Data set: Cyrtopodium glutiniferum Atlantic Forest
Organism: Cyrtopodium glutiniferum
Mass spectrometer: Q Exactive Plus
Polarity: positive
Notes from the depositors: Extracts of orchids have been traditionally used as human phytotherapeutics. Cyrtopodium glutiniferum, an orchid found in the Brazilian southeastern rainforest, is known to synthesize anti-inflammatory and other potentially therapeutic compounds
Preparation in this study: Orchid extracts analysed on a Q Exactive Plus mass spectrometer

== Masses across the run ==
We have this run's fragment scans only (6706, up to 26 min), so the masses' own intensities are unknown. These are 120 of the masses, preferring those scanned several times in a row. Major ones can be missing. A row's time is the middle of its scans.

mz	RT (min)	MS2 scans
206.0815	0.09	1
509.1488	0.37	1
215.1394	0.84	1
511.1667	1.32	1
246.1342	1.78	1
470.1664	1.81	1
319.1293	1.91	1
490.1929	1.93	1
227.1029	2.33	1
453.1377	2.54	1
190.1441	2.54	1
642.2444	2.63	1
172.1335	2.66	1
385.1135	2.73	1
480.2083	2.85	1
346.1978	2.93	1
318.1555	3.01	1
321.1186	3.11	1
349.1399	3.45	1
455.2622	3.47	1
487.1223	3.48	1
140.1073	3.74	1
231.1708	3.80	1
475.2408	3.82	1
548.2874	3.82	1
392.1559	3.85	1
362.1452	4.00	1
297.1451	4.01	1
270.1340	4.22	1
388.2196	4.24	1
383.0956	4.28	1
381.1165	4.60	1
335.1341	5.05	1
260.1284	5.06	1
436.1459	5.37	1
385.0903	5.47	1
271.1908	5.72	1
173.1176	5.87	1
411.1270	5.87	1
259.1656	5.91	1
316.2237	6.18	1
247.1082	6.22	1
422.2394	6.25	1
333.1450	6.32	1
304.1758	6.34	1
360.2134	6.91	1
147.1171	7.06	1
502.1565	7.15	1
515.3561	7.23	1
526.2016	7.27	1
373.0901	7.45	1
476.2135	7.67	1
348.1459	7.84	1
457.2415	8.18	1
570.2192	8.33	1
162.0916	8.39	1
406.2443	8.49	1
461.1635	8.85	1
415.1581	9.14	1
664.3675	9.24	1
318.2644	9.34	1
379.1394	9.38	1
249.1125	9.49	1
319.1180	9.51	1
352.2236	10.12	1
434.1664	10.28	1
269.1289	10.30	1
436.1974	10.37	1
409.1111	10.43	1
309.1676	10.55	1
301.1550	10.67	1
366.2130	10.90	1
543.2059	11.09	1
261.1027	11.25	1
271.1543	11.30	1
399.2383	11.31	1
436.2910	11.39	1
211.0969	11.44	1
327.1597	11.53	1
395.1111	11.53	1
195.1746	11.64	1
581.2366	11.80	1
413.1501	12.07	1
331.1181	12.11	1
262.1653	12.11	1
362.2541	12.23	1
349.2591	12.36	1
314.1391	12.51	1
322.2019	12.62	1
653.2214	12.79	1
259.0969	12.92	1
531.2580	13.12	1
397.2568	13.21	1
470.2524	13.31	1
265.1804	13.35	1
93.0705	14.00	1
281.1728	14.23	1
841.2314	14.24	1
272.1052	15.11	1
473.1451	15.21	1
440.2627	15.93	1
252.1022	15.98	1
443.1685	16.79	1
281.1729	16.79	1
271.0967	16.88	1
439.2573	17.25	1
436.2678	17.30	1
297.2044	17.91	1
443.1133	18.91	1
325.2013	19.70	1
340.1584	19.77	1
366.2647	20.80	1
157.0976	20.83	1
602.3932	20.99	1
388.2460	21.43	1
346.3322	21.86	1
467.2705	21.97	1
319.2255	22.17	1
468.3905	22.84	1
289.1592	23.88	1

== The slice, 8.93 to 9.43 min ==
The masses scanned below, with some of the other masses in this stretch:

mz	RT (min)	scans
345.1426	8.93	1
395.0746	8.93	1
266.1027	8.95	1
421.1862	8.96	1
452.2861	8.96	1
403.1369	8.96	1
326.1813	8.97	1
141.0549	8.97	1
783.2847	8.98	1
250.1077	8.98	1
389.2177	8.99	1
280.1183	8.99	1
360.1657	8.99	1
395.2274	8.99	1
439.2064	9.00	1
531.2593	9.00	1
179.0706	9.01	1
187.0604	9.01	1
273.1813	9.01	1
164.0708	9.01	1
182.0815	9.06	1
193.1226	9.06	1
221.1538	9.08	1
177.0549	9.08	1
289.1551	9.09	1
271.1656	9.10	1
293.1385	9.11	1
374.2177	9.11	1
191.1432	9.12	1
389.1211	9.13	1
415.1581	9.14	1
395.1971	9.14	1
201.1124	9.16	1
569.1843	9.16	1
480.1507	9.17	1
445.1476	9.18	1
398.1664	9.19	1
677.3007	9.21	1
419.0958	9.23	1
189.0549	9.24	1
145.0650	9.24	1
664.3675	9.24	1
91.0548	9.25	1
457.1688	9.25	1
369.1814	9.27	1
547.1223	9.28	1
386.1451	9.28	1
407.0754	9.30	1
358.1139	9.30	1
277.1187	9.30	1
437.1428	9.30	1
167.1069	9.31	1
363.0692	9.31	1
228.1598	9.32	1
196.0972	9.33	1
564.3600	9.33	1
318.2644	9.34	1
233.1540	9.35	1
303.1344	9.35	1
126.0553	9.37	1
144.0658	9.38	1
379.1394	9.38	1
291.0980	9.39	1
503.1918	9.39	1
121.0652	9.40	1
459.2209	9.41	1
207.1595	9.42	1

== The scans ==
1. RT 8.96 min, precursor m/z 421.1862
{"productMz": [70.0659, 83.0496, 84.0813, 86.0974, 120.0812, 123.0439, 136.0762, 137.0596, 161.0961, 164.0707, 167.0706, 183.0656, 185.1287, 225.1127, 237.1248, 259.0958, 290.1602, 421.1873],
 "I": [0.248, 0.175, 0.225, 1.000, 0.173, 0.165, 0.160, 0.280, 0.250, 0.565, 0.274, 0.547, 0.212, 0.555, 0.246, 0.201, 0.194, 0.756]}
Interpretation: Fragments with one fitting formula: 136.0762 C8H10NO+, 120.0812 C8H10N+, 86.0974 C5H12N+, 84.0813 C5H10N+, 83.0496 C5H7O+, 70.0659 C4H8N+. Possible markers: 136.0762 (tyrosine immonium), 120.0812 (phenylalanine immonium), 86.0974 (leucine or isoleucine immonium). No confident formula. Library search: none.

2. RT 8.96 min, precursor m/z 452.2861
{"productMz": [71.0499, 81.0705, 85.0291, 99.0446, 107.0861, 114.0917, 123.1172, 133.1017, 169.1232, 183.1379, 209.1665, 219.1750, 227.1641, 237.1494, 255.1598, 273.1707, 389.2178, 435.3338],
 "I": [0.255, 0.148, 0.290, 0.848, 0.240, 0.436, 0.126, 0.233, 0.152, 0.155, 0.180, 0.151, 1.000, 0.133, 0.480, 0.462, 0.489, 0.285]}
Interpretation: Ion formula probably C21H42NO9+. This ion alone may not settle the call.
Peaks: 273.1707 C14H25O5+; 237.1494 C14H21O3+; 219.1750 C15H23O+; 169.1232 C10H17O2+; 133.1017 C10H13+; 123.1172 C9H15+; 114.0917 C6H12NO+; 107.0861 C8H11+; 99.0446 C5H7O2+; 85.0291 C4H5O2+; 81.0705 C6H9+; 71.0499 C4H7O+

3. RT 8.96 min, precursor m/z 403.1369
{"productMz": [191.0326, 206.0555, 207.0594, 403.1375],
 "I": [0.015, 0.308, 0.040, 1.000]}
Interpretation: [M+Na]+ of C19H24O8; a weak lead is COc1cc(C(O)C(CO)Oc2c(OC)cc(CO)cc2OC)ccc1O or something close to it. Likely class: Dibenzylbutane lignans.
Peaks: 403.1375 C19H24NaO8+ (precursor); 206.0555 C9H11NaO4+•; 191.0326 C8H8NaO4+
Candidates for C19H24O8 [M+Na]+, with the chance of each: COc1cc(C(O)C(CO)Oc2c(OC)cc(CO)cc2OC)ccc1O (0.48); other (0.52)

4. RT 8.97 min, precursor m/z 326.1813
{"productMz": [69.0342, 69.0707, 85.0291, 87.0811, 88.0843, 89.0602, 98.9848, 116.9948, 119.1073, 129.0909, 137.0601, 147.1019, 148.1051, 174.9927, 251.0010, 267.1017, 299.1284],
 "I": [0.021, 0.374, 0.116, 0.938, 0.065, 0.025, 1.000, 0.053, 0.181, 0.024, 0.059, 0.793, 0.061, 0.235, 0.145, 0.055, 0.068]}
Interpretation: Ion C13H28NO8+, likely [M+NH4]+ of C13H24O8; structure open.
Peaks: 147.1019 C7H15O3+; 137.0601 C8H9O2+; 119.1073 C6H15O2+; 87.0811 C5H11O+; 85.0291 C4H5O2+; 69.0707 C5H9+

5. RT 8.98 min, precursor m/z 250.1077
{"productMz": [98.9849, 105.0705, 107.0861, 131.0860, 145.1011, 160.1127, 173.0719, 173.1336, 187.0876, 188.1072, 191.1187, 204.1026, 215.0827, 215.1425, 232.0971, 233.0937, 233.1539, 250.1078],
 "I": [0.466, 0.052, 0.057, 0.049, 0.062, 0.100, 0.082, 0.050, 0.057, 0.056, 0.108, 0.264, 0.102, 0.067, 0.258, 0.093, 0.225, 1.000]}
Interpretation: Losses from the precursor: H2O to 232.0971, CH2O2 to 204.1026. Fragments with one fitting formula: 160.1127 C11H14N+, 131.0860 C10H11+, 107.0861 C8H11+, 105.0705 C8H9+. No confident formula. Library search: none.

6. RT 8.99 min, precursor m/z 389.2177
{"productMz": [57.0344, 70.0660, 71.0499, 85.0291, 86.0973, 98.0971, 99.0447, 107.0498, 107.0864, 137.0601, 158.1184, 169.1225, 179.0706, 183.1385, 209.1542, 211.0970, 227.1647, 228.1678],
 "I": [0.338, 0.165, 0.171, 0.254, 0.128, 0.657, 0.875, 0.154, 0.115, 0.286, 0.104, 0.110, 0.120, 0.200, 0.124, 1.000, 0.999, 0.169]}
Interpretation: Losses from the precursor: C6H10O5 to 227.1647, C6H12O6 to 209.1542. Fragments with one fitting formula: 158.1184 C8H16NO2+, 107.0864 C8H11+, 107.0498 C7H7O+, 99.0447 C5H7O2+, 98.0971 C6H12N+, 86.0973 C5H12N+, 85.0291 C4H5O2+, 71.0499 C4H7O+, 70.0660 C4H8N+. Possible markers: 70.0660 (proline immonium). No confident formula. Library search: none.

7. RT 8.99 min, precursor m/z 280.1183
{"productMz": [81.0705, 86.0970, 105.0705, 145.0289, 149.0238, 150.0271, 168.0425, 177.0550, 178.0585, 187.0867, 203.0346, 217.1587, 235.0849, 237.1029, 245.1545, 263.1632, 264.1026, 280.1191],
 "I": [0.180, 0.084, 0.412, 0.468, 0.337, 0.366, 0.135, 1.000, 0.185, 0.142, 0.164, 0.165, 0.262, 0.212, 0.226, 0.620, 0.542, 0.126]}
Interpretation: Ion formula probably C14H18NO5+.
Peaks: 280.1191 C14H18NO5+ (precursor); 235.0849 C12H13NO4+•; 203.0346 C11H7O4+; 177.0550 C10H9O3+; 168.0425 C8H8O4+•; 149.0238 C8H5O3+; 145.0289 C9H5O2+; 105.0705 C8H9+; 86.0970 C5H12N+; 81.0705 C6H9+

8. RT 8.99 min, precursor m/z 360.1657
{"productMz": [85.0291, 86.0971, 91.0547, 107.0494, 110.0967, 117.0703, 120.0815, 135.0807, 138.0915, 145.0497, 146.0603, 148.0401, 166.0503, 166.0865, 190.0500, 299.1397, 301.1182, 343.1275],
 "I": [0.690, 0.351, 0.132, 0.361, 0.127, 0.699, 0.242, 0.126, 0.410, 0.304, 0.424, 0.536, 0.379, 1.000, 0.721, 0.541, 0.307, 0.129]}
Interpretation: The ion is C16H26NO8+.
Peaks: 301.1182 C13H19NO7+•; 190.0500 C10H8NO3+; 166.0865 C9H12NO2+; 166.0503 C8H8NO3+; 145.0497 C6H9O4+; 135.0807 C9H11O+; 117.0703 C9H9+; 107.0494 C7H7O+; 91.0547 C7H7+; 85.0291 C4H5O2+

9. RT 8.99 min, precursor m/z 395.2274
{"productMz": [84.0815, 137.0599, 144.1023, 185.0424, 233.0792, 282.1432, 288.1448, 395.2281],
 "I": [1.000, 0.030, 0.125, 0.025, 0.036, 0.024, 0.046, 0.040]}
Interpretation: Ion formula probably C17H32N4NaO5+. This ion alone may not settle the call.
Peaks: 395.2281 C17H32N4NaO5+ (precursor); 144.1023 C7H14NO2+; 84.0815 C5H10N+

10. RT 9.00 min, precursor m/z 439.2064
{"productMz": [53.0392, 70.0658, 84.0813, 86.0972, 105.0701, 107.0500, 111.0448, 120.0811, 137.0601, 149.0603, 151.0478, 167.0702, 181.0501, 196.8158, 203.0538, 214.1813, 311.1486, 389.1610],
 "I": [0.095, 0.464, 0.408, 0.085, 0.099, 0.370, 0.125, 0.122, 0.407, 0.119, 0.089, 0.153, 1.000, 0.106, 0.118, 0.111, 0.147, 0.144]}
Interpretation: Fragments with one fitting formula: 120.0811 C8H10N+, 111.0448 C6H7O2+, 107.0500 C7H7O+, 105.0701 C8H9+, 86.0972 C5H12N+, 84.0813 C5H10N+, 70.0658 C4H8N+, 53.0392 C4H5+. Possible markers: 84.0813 (lysine or pipecolate immonium), 70.0658 (proline immonium). No confident formula. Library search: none.

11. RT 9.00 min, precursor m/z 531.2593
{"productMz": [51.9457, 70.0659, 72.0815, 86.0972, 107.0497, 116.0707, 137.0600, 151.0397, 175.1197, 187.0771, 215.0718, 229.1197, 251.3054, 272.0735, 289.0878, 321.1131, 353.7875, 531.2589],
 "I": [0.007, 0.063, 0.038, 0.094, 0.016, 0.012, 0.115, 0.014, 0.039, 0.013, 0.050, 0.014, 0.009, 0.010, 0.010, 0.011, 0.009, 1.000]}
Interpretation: Ion C25H40KN4O6+, likely [M+K]+ of C25H40N4O6; structure open. This ion alone may not settle the call.
Peaks: 531.2589 C25H40KN4O6+ (precursor); 289.0878 C19H13O3+; 229.1197 C10H17N2O4+; 215.0718 C13H11O3+; 187.0771 C12H11O2+; 175.1197 C6H15N4O2+; 137.0600 C8H9O2+; 116.0707 C5H10NO2+; 107.0497 C7H7O+; 86.0972 C5H12N+; 72.0815 C4H10N+; 70.0659 C4H8N+

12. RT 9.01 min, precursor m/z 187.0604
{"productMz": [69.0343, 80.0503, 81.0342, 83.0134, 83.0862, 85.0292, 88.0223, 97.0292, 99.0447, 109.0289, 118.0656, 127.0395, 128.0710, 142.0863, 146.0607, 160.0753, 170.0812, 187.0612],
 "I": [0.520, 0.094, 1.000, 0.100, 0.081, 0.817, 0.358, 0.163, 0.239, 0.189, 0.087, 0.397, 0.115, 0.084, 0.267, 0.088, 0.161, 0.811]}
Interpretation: The ion is C8H11O5+.
Peaks: 187.0612 C8H11O5+ (precursor); 127.0395 C6H7O3+ (loss of C2H4O2); 109.0289 C6H5O2+ (loss of C2H6O3); 99.0447 C5H7O2+ (loss of C3H4O3); 97.0292 C5H5O2+ (loss of C3H6O3); 85.0292 C4H5O2+; 83.0134 C4H3O2+; 81.0342 C5H5O+; 69.0343 C4H5O+
Candidates, with the chance of each: CC(=O)OC1C2OCC(O2)C(O)C1O as [M+H-H2O]+ (0.15); CC(=O)OC1C(O)C2COC(O2)C1O as [M+H-H2O]+ (0.12); CC(=O)OC1C2OCC(O2)C2OC21 as [M+H]+ (0.03); other (0.70)

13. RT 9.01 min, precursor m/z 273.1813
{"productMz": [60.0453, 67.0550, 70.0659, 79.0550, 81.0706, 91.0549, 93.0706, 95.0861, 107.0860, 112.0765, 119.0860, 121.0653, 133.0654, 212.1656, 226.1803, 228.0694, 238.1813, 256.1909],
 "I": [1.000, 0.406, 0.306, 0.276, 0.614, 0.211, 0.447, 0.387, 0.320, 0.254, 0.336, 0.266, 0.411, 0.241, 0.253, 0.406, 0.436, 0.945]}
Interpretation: Fragments with one fitting formula: 121.0653 C8H9O+, 119.0860 C9H11+, 112.0765 C6H10NO+, 107.0860 C8H11+, 95.0861 C7H11+, 93.0706 C7H9+, 91.0549 C7H7+, 81.0706 C6H9+, 79.0550 C6H7+, 70.0659 C4H8N+, 67.0550 C5H7+. Possible markers: 91.0549 (benzyl or tropylium), 70.0659 (proline immonium). No confident formula. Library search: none.

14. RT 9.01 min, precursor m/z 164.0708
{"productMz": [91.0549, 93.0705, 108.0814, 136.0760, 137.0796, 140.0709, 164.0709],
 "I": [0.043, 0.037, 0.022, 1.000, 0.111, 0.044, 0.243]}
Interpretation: The ion is C9H10NO2+. A better scan would help confirm this.
Peaks: 164.0709 C9H10NO2+ (precursor); 136.0760 C8H10NO+ (loss of CO); 91.0549 C7H7+ (loss of C2H3NO2)

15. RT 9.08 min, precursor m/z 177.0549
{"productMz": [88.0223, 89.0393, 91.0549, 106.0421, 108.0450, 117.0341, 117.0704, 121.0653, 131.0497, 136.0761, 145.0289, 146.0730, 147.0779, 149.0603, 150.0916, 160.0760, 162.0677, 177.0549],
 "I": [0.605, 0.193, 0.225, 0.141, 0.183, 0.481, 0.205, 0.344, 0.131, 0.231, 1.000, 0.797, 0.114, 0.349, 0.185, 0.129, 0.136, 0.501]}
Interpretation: Ion C10H9O3+, likely [M+H]+ of C10H8O3; structure open.
Peaks: 177.0549 C10H9O3+ (precursor); 149.0603 C9H9O2+ (loss of CO); 145.0289 C9H5O2+ (loss of CH4O); 131.0497 C9H7O+ (loss of CH2O2); 121.0653 C8H9O+ (loss of C2O2); 117.0341 C8H5O+ (loss of C2H4O2); 106.0421 C7H6O+•; 91.0549 C7H7+ (loss of C3H2O3); 89.0393 C7H5+ (loss of C3H4O3)

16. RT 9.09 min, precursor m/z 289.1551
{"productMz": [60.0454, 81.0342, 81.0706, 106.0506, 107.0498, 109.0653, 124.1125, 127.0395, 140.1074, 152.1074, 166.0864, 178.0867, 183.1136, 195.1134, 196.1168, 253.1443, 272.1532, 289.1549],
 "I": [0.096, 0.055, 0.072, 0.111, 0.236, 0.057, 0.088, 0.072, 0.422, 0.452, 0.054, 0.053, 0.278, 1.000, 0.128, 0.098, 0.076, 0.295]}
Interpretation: Ion C16H21N2O3+, likely [M+H]+ of C16H20N2O3; structure open.
Peaks: 289.1549 C16H21N2O3+ (precursor); 195.1134 C10H15N2O2+ (loss of C6H6O); 183.1136 C9H15N2O2+; 178.0867 C10H12NO2+; 166.0864 C9H12NO2+; 152.1074 C9H14NO+; 140.1074 C8H14NO+; 127.0395 C6H7O3+; 124.1125 C8H14N+; 109.0653 C7H9O+; 107.0498 C7H7O+; 106.0506 C3H8NO3+; 81.0706 C6H9+; 81.0342 C5H5O+; 60.0454 C2H6NO+

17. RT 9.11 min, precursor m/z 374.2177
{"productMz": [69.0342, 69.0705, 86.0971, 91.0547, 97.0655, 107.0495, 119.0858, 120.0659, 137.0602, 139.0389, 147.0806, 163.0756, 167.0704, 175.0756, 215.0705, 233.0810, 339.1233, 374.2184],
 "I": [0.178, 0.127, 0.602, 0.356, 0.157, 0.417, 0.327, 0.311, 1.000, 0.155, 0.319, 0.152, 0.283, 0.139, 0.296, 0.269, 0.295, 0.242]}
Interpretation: Ion formula probably C18H32NO7+.
Peaks: 374.2184 C18H32NO7+ (precursor); 175.0756 C11H11O2+; 167.0704 C9H11O3+; 163.0756 C10H11O2+; 147.0806 C10H11O+; 139.0389 C7H7O3+; 137.0602 C8H9O2+; 120.0659 C4H10NO3+; 119.0858 C9H11+; 107.0495 C7H7O+; 97.0655 C6H9O+; 91.0547 C7H7+; 86.0971 C5H12N+; 69.0705 C5H9+; 69.0342 C4H5O+

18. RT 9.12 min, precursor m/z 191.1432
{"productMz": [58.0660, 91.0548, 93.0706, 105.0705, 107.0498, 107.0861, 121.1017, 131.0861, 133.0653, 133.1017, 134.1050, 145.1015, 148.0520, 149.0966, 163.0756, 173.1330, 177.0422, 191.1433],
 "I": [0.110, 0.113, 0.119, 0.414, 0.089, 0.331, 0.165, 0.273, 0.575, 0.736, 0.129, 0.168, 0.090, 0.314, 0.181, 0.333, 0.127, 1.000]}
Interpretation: The ion is C13H19O+.
Peaks: 191.1433 C13H19O+ (precursor); 173.1330 C13H17+ (loss of H2O); 149.0966 C10H13O+ (loss of C3H6); 145.1015 C11H13+ (loss of C2H6O); 133.1017 C10H13+ (loss of C3H6O); 133.0653 C9H9O+ (loss of C4H10); 131.0861 C10H11+ (loss of C3H8O); 121.1017 C9H13+ (loss of C4H6O); 107.0861 C8H11+ (loss of C5H8O); 107.0498 C7H7O+ (loss of C6H12); 105.0705 C8H9+ (loss of C5H10O); 93.0706 C7H9+ (loss of C6H10O); 91.0548 C7H7+

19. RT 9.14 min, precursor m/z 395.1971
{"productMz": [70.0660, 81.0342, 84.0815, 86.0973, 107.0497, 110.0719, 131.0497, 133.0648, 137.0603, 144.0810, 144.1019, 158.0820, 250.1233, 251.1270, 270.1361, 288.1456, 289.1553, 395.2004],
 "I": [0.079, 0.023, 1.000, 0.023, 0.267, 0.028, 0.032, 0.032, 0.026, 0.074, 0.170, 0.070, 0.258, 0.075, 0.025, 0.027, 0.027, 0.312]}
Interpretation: Ion formula probably C23H27N2O4+.
Peaks: 395.2004 C23H27N2O4+ (precursor); 250.1233 C17H16NO+; 158.0820 C7H12NO3+; 144.1019 C7H14NO2+; 144.0810 C10H10N+; 107.0497 C7H7O+; 84.0815 C5H10N+; 70.0660 C4H8N+

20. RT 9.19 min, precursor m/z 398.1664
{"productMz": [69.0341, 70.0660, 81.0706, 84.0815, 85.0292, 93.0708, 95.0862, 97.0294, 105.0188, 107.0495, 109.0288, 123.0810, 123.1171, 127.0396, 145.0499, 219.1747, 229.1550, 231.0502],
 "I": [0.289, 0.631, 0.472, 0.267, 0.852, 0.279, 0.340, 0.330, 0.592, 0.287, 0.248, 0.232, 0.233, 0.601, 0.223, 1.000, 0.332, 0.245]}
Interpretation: Ion formula probably C15H28NO11+. This ion alone may not settle the call.
Peaks: 145.0499 C6H9O4+; 127.0396 C6H7O3+; 123.1171 C9H15+; 123.0810 C8H11O+; 109.0288 C6H5O2+; 107.0495 C7H7O+; 105.0188 C3H5O4+; 97.0294 C5H5O2+; 95.0862 C7H11+; 93.0708 C7H9+; 85.0292 C4H5O2+; 81.0706 C6H9+; 69.0341 C4H5O+

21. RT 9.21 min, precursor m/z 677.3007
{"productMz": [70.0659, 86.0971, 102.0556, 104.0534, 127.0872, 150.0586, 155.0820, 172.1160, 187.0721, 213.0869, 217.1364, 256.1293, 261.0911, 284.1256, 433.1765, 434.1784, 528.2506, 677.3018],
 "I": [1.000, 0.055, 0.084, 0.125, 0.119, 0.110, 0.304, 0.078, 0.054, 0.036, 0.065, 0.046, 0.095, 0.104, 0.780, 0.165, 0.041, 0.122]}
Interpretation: Fragments with one fitting formula: 155.0820 C7H11N2O2+, 127.0872 C6H11N2O+, 102.0556 C4H8NO2+, 86.0971 C5H12N+, 70.0659 C4H8N+. Possible markers: 70.0659 (proline immonium). No confident formula. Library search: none.

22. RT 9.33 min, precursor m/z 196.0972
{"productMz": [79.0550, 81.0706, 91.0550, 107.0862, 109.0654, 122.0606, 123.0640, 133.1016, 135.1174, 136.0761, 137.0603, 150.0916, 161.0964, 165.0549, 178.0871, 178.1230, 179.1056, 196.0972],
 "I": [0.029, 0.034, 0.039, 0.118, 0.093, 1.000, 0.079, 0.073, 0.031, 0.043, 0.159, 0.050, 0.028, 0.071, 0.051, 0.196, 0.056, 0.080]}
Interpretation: Ion C10H14NO3+, likely [M+H]+ of C10H13NO3; structure open.
Peaks: 196.0972 C10H14NO3+ (precursor); 178.0871 C10H12NO2+ (loss of H2O); 165.0549 C9H9O3+ (loss of CH5N); 150.0916 C9H12NO+ (loss of CH2O2); 137.0603 C8H9O2+ (loss of C2H5NO); 136.0761 C8H10NO+ (loss of C2H4O2); 122.0606 C7H8NO+ (loss of C3H6O2); 109.0654 C7H9O+ (loss of C3H5NO2); 107.0862 C8H11+ (loss of C2H3NO3)

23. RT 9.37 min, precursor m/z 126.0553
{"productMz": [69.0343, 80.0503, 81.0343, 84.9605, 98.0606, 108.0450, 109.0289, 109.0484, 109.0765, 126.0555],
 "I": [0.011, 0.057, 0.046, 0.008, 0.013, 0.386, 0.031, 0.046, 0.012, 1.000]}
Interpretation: The ion is C6H8NO2+.
Peaks: 126.0555 C6H8NO2+ (precursor); 109.0289 C6H5O2+ (loss of NH3); 108.0450 C6H6NO+ (loss of H2O); 81.0343 C5H5O+ (loss of CH3NO); 80.0503 C5H6N+ (loss of CH2O2)

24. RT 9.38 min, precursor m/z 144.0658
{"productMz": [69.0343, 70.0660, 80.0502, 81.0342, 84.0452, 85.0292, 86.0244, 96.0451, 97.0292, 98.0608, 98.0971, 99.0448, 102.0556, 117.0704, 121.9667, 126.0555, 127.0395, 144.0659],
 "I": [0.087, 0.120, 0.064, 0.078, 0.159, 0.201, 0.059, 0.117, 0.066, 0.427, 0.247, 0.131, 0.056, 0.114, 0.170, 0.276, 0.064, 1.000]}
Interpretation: The ion is C6H10NO3+.
Peaks: 144.0659 C6H10NO3+ (precursor); 127.0395 C6H7O3+ (loss of NH3); 126.0555 C6H8NO2+ (loss of H2O); 102.0556 C4H8NO2+ (loss of C2H2O); 99.0448 C5H7O2+ (loss of CH3NO); 98.0608 C5H8NO+ (loss of CH2O2); 97.0292 C5H5O2+ (loss of CH5NO); 96.0451 C5H6NO+ (loss of CH4O2); 86.0244 C3H4NO2+ (loss of C3H6O); 85.0292 C4H5O2+ (loss of C2H5NO); 84.0452 C4H6NO+ (loss of C2H4O2); 81.0342 C5H5O+ (loss of CH5NO2); 80.0502 C5H6N+ (loss of CH2O2 + H2O); 70.0660 C4H8N+ (loss of C2H2O3); 69.0343 C4H5O+ (loss of C2H5NO2)

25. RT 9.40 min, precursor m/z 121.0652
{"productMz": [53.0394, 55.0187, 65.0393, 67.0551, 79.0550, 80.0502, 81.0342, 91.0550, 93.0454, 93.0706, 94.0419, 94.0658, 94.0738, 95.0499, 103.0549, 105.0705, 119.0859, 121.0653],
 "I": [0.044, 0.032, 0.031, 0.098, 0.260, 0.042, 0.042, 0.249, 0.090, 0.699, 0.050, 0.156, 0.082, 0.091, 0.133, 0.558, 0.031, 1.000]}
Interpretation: The ion is C8H9O+. Likely class: Benzene and substituted derivatives.
Peaks: 121.0653 C8H9O+ (precursor); 103.0549 C8H7+ (loss of H2O); 95.0499 C6H7O+ (loss of C2H2); 93.0706 C7H9+ (loss of CO); 91.0550 C7H7+ (loss of CH2O); 81.0342 C5H5O+ (loss of C3H4); 79.0550 C6H7+ (loss of C2H2O); 67.0551 C5H7+ (loss of C3H2O); 65.0393 C5H5+ (loss of C3H4O); 55.0187 C3H3O+ (loss of C5H6); 53.0394 C4H5+ (loss of C4H4O)

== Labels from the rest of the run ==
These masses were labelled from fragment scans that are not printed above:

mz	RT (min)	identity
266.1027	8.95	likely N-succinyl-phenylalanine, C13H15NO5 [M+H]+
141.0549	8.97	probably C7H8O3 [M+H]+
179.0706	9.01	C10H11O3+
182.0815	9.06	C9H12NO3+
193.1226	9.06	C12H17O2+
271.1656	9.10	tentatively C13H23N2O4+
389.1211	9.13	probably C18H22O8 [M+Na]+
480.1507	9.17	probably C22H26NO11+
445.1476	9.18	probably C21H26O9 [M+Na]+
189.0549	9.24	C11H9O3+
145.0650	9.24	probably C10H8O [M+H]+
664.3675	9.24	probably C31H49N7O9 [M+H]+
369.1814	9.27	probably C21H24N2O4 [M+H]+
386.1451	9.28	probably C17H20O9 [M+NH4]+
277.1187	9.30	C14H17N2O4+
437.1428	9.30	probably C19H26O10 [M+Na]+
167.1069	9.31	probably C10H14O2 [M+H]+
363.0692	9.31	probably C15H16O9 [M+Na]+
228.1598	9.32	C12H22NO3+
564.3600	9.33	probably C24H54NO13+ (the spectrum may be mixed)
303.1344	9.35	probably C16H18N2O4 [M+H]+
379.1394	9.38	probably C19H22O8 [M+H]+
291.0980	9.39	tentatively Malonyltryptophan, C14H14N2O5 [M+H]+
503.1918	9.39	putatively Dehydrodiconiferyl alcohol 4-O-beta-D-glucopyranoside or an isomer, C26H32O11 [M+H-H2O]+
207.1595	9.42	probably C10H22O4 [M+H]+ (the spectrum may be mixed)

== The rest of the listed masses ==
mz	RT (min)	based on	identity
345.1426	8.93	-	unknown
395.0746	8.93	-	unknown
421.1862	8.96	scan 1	unknown
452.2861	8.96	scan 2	tentatively C21H42NO9+
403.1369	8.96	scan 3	tentatively COc1cc(C(O)C(CO)Oc2c(OC)cc(CO)cc2OC)ccc1O or an isomer, C19H24O8 [M+Na]+
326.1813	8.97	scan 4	probably C13H24O8 [M+NH4]+
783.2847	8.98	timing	probably [2M+Na]+ of the molecule that gives 403.1369 (tentatively COc1cc(C(O)C(CO)Oc2c(OC)cc(CO)cc2OC)ccc1O or an isomer)
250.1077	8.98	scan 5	unknown
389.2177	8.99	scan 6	unknown
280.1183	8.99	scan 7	tentatively C14H18NO5+
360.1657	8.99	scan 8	C16H26NO8+
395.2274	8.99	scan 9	tentatively C17H32N4NaO5+
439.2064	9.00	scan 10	unknown
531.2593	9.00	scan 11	probably C25H40N4O6 [M+K]+
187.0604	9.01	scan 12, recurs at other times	C8H11O5+ (perhaps background, or a peak's tail)
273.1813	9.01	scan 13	unknown
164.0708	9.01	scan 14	probably C9H10NO2+
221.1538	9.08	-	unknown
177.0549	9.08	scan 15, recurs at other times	probably C10H8O3 [M+H]+ (perhaps background, or a peak's tail)
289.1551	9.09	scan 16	probably C16H20N2O3 [M+H]+
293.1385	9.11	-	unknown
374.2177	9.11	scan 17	tentatively C18H32NO7+
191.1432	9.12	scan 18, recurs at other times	C13H19O+ (perhaps background, or a peak's tail)
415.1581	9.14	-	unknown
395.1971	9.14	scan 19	tentatively C23H27N2O4+
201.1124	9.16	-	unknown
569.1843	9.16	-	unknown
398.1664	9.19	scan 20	tentatively C15H28NO11+
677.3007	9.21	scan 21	unknown
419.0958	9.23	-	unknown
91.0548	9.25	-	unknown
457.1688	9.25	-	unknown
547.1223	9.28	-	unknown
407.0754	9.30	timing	probably [M+K]+ of the molecule that gives 386.1451 (C17H20O9)
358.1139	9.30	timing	probably [M+NH4]+ of the molecule that gives 363.0692 (C15H16O9)
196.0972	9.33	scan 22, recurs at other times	probably C10H13NO3 [M+H]+ (perhaps background, or a peak's tail)
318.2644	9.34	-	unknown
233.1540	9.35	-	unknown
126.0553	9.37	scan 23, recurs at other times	C6H8NO2+ (perhaps background, or a peak's tail)
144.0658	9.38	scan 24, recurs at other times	C6H10NO3+ (perhaps background, or a peak's tail)
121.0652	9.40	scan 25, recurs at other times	C8H9O+ (perhaps background, or a peak's tail)
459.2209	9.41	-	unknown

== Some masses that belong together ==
- At 8.96 min, 2 masses probably come from one molecule, tentatively COc1cc(C(O)C(CO)Oc2c(OC)cc(CO)cc2OC)ccc1O or an isomer (C19H24O8): 403.1369 [M+Na]+ and 783.2847 [2M+Na]+.
- At 9.28 min, 2 masses probably come from one molecule, C17H20O9: 386.1451 [M+NH4]+ and 407.0754 [M+K]+.
- At 9.31 min, 2 masses probably come from one molecule, C15H16O9: 363.0692 [M+Na]+ and 358.1139 [M+NH4]+.